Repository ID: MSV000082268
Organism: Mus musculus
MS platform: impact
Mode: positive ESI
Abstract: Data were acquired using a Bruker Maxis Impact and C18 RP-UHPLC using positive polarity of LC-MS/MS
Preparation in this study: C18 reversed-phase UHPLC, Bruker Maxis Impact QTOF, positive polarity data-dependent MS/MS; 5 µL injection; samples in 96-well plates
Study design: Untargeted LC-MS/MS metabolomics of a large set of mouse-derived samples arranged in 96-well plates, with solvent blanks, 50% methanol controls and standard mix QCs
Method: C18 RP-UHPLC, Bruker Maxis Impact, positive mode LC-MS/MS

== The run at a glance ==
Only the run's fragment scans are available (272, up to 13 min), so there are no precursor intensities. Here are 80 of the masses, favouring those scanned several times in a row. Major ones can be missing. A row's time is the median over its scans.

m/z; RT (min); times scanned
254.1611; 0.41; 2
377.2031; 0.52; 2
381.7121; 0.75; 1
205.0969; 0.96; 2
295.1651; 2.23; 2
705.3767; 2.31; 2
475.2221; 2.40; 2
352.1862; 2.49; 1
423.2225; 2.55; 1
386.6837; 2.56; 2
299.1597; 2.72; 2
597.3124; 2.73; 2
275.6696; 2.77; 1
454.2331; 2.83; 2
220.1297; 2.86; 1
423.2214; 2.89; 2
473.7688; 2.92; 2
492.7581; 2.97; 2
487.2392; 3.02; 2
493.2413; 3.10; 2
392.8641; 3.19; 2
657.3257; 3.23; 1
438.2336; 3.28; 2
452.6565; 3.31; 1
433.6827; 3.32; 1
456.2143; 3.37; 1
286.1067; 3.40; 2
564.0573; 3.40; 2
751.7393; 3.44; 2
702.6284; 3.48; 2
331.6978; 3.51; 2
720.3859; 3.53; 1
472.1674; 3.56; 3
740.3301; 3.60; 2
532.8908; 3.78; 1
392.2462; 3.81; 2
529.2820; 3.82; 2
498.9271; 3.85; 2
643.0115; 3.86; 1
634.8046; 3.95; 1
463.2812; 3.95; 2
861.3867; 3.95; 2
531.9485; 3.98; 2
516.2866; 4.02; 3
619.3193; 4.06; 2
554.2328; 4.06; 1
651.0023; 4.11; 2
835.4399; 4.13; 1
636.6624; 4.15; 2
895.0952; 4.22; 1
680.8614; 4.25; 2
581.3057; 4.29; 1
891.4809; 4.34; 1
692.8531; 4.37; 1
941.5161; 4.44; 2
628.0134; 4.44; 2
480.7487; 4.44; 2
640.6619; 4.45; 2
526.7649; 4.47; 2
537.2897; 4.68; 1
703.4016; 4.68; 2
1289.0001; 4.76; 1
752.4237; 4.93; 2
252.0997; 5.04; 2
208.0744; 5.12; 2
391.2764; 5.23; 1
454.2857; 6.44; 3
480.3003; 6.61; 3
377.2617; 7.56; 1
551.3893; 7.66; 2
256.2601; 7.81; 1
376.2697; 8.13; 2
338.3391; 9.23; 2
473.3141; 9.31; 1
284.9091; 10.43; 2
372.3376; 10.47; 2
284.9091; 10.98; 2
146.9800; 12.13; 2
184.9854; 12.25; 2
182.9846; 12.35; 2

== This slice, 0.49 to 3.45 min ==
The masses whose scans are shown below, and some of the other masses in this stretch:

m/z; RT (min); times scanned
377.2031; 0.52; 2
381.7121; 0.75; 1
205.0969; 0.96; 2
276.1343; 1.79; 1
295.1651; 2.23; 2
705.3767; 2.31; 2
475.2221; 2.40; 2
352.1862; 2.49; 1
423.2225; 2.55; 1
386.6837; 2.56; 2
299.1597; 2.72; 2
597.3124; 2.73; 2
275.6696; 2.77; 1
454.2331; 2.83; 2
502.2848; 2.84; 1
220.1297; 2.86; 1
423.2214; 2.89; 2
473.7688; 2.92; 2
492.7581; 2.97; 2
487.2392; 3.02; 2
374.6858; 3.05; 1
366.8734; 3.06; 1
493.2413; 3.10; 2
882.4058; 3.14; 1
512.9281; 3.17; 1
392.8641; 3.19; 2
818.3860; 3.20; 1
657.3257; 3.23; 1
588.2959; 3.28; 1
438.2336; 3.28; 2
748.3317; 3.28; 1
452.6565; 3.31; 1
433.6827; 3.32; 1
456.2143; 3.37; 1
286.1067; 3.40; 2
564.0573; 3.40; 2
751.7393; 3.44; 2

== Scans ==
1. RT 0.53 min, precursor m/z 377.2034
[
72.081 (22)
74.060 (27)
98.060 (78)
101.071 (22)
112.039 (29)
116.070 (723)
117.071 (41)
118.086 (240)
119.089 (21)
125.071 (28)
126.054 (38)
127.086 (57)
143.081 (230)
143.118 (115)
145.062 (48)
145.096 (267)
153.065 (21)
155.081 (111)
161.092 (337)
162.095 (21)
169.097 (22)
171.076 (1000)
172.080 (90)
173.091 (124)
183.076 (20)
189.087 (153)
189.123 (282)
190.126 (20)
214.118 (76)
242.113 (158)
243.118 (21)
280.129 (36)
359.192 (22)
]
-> C15H29N4O7+; most likely C15H28N4O7 as [M+H]+. No structure assigned.
Structure candidates for C15H28N4O7 [M+H]+, most likely first: CC(NC(=O)C(NC(=O)C(N)CO)C(C)O)C(=O)NC(C(=O)O)C(C)C (in silico) 0.20; none of these 0.80
Fragment ions: m/z 242.113 C10H16N3O4+; m/z 214.118 C9H16N3O3+; m/z 189.123 C8H17N2O3+; m/z 189.087 C7H13N2O4+; m/z 173.091 C7H13N2O3+; m/z 171.076 C7H11N2O3+; m/z 161.092 C6H13N2O3+; m/z 155.081 C7H11N2O2+; m/z 145.096 C6H13N2O2+; m/z 145.062 C5H9N2O3+; m/z 143.118 C7H15N2O+; m/z 143.081 C6H11N2O2+; m/z 127.086 C6H11N2O+; m/z 118.086 C5H12NO2+; m/z 116.070 C5H10NO2+; m/z 98.060 C5H8NO+

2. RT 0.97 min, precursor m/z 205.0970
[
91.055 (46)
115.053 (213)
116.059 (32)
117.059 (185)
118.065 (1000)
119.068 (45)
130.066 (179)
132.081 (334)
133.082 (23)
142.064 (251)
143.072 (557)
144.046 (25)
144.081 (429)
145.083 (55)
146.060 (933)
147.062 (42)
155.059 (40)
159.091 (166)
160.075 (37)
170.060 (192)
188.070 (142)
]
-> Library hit: Tryptophan; C11H12N2O2; [M+H]+; NC(Cc1c[nH]c2ccccc12)C(=O)O. Compound class: Organoheterocyclic compounds / Indoles and derivatives.
Fragment ions: m/z 188.070 C11H10NO2+; m/z 170.060 C11H8NO+; m/z 159.091 C10H11N2+ tryptophan immonium; m/z 146.060 C9H8NO+; m/z 144.081 C10H10N+; m/z 143.072 C10H9N+•; m/z 142.064 C10H8N+; m/z 132.081 C9H10N+ from *Cc1c[nH]c2ccccc12; m/z 130.066 C9H8N+ indolylmethyl (quinolinium); m/z 118.065 C8H8N+ from *c1c[nH]c2ccccc12; m/z 115.053 C9H7+

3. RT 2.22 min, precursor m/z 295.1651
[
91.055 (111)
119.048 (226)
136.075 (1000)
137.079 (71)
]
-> H-Tyr-Leu-OH, CC(C)CC(NC(=O)C(N)Cc1ccc(O)cc1)C(=O)O or a close isomer (C15H22N2O4, [M+H]+). Class: Carboxylic acids and derivatives.
Structure candidates for C15H22N2O4 [M+H]+, most likely first: H-Tyr-Leu-OH, CC(C)CC(NC(=O)C(N)Cc1ccc(O)cc1)C(=O)O 0.41; H-Tyr-Ile-OH, CCC(C)C(NC(=O)C(N)Cc1ccc(O)cc1)C(=O)O 0.09; none of these 0.50
Fragment ions: m/z 136.075 C8H10NO+; m/z 119.048 C8H7O+; m/z 91.055 C7H7+

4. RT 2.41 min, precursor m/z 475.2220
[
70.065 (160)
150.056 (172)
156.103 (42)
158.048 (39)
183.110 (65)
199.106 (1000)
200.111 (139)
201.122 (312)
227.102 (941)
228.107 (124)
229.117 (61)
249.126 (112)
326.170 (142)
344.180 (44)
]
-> C20H35N4O7S+; most likely C20H34N4O7S as [M+H]+. No structure assigned. Class: Polypeptides.
Structure candidates for C20H34N4O7S [M+H]+, most likely first: CSCCC(NC(=O)C(NC(=O)C(CCC(=O)O)NC(=O)C1CCCN1)C(C)C)C(=O)O (in silico) 0.23; none of these 0.77
Fragment ions: m/z 229.117 C10H17N2O4+; m/z 227.102 C10H15N2O4+; m/z 201.122 C9H17N2O3+; m/z 199.106 C9H15N2O3+; m/z 150.056 C8H8NO2+; m/z 70.065 C4H8N+

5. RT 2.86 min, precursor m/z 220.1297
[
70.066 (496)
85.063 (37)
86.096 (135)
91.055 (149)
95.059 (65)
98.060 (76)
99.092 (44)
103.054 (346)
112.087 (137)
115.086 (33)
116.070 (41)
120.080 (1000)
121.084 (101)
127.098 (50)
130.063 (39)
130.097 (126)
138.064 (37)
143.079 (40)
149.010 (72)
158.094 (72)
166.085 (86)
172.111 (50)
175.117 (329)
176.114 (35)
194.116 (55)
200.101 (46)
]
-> Fragments with one fitting formula: 86.096 C5H12N+, 70.066 C4H8N+. Formula candidates: C8H18N3O4+, score 0.10.

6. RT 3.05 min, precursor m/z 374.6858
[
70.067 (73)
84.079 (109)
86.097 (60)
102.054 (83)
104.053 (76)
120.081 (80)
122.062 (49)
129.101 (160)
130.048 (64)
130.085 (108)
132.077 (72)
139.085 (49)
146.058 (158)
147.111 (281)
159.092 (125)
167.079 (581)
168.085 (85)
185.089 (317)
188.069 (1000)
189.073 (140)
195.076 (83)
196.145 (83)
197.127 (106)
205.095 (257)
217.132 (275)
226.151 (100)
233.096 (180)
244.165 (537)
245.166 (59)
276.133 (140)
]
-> Fragments with one fitting formula: 120.081 C8H10N+, 102.054 C4H8NO2+, 86.097 C5H12N+.

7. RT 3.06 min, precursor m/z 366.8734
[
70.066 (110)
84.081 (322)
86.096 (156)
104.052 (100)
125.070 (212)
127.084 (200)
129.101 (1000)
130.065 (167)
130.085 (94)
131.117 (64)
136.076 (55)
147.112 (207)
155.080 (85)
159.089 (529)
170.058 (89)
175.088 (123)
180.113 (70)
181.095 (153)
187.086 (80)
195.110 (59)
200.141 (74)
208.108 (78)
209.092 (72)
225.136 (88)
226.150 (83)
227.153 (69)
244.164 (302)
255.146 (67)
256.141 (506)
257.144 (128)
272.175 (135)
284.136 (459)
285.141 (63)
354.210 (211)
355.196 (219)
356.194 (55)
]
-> Fragments with one fitting formula: 147.112 C6H15N2O2+, 130.065 C9H8N+, 86.096 C5H12N+, 84.081 C5H10N+, 70.066 C4H8N+.

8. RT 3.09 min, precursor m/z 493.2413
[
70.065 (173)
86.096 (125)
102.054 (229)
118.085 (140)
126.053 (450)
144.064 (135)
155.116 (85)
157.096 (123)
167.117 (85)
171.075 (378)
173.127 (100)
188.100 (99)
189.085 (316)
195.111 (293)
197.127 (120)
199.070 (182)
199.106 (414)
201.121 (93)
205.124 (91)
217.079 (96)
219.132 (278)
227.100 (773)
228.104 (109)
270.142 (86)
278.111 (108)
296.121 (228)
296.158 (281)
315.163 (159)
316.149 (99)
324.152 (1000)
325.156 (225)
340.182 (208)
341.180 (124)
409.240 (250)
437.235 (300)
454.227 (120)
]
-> Fragments with one fitting formula: 118.085 C5H12NO2+, 102.054 C4H8NO2+, 86.096 C5H12N+, 70.065 C4H8N+.

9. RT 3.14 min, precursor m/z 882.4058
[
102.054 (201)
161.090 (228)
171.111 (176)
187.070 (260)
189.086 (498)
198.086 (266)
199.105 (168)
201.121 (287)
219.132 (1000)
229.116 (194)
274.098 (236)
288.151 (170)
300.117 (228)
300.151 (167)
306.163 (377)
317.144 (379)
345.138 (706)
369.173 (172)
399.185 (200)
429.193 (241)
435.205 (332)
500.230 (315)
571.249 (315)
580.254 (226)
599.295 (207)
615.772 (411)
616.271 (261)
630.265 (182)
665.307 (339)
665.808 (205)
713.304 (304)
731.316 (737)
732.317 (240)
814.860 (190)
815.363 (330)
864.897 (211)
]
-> Fragments with one fitting formula: 102.054 C4H8NO2+.

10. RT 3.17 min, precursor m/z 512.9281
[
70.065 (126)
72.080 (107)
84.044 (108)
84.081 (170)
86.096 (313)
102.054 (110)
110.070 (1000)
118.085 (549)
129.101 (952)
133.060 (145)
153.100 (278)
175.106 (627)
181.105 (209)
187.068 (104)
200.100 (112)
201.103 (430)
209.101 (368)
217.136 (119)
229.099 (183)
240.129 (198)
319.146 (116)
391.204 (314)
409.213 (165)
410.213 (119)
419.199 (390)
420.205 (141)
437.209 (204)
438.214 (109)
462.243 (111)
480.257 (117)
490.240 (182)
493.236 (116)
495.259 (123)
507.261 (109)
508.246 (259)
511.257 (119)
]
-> Fragments with one fitting formula: 118.085 C5H12NO2+, 102.054 C4H8NO2+, 86.096 C5H12N+, 84.081 C5H10N+, 84.044 C4H6NO+, 72.080 C4H10N+, 70.065 C4H8N+.

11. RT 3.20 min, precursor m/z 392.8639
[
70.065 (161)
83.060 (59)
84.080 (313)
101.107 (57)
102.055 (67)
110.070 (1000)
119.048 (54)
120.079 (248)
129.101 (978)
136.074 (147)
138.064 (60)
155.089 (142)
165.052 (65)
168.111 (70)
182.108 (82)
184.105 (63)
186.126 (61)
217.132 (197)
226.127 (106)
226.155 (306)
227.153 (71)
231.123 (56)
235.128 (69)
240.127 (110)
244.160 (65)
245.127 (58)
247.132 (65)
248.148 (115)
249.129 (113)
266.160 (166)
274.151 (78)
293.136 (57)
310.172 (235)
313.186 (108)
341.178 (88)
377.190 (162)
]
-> Fragments with one fitting formula: 102.055 C4H8NO2+, 101.107 C5H13N2+, 84.080 C5H10N+, 83.060 C4H7N2+, 70.065 C4H8N+.

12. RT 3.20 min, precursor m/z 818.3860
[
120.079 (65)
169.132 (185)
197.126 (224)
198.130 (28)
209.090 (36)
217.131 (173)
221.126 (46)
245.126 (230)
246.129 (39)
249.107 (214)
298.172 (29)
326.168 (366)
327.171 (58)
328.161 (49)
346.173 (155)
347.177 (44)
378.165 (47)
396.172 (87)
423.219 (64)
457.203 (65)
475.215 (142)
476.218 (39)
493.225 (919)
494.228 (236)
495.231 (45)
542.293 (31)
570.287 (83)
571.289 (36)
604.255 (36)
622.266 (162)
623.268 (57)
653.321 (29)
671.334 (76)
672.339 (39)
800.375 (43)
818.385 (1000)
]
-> C38H56N7O13+; most likely C38H55N7O13 as [M+H]+. No structure assigned.
Structure candidates for C38H55N7O13 [M+H]+, most likely first: CC(C)C(NC(=O)C1CCCN1)C(=O)NC(CCC(=O)O)C(=O)N1CCCC1C(=O)NC(Cc1ccccc1)C(=O)NC(C(=O)NC(CCC(=O)O)C(=O)O)C(C)O (in silico) 0.19; none of these 0.81
Fragment ions: m/z 818.385 C38H56N7O13+ precursor; m/z 800.375 C38H54N7O12+; m/z 197.126 C8H15N5O+•

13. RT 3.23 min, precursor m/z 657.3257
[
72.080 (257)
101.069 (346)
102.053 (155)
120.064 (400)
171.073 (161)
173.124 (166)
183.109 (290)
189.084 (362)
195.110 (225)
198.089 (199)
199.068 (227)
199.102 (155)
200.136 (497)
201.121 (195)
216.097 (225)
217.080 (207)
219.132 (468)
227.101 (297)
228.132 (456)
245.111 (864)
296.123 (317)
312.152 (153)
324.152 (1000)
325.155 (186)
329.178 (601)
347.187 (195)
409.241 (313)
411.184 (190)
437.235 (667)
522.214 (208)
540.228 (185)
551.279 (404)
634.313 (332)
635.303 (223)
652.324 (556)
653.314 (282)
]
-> Fragments with one fitting formula: 120.064 C4H10NO3+, 72.080 C4H10N+.

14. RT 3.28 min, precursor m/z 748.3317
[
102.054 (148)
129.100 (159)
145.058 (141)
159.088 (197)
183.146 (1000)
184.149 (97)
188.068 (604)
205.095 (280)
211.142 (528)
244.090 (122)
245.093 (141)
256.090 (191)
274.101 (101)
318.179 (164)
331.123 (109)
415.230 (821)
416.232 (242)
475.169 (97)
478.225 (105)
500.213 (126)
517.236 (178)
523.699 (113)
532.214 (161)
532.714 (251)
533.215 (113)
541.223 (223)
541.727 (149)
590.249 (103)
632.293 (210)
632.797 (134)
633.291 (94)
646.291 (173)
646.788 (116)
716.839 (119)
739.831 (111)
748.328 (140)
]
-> Fragments with one fitting formula: 102.054 C4H8NO2+.

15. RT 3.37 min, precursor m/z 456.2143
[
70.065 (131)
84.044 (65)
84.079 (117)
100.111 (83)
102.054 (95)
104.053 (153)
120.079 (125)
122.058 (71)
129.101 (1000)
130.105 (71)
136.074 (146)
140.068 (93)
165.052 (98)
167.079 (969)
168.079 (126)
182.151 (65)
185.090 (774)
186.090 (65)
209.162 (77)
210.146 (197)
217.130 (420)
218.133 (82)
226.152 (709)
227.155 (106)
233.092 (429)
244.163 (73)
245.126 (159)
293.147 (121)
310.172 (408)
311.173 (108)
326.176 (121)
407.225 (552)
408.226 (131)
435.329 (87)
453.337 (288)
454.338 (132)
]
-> Fragments with one fitting formula: 102.054 C4H8NO2+, 100.111 C6H14N+, 84.044 C4H6NO+, 70.065 C4H8N+.

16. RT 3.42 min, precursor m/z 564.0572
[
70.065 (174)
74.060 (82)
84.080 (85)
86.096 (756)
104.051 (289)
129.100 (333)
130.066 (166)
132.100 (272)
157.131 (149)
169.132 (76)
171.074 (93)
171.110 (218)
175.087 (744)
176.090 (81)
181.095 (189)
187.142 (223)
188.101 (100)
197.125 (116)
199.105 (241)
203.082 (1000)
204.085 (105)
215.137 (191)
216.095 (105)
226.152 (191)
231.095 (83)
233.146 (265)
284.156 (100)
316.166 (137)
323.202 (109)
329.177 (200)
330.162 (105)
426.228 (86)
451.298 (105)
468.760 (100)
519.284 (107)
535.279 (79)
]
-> Fragments with one fitting formula: 86.096 C5H12N+, 84.080 C5H10N+, 74.060 C3H8NO+, 70.065 C4H8N+.

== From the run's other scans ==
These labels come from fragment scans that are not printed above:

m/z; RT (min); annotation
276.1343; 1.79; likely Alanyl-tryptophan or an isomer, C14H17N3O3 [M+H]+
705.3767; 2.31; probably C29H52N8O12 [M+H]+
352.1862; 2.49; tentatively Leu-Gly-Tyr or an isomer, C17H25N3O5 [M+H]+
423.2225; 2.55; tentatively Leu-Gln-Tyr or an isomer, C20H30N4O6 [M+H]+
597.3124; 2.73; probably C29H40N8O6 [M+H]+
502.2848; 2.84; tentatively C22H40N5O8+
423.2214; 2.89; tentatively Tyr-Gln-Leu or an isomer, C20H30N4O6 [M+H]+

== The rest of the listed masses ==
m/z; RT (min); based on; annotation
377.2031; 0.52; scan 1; probably C15H28N4O7 [M+H]+
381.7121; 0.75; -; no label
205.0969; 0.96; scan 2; putatively Tryptophan, C11H12N2O2 [M+H]+
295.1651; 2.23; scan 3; H-Tyr-Leu-OH or an isomer, C15H22N2O4 [M+H]+
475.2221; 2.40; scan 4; probably C20H34N4O7S [M+H]+
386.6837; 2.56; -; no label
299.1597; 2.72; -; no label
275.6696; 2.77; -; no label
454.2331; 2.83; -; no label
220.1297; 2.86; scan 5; no label
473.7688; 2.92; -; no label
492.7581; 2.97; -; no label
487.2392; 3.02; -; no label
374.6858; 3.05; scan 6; no label
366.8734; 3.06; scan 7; no label
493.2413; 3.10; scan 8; no label
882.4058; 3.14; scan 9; no label
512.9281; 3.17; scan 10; no label
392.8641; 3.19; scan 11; no label
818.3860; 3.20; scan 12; probably C38H55N7O13 [M+H]+
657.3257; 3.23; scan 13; no label
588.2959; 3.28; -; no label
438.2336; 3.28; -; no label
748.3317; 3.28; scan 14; no label
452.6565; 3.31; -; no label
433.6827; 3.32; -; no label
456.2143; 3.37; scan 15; no label
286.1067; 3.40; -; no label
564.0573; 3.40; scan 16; no label
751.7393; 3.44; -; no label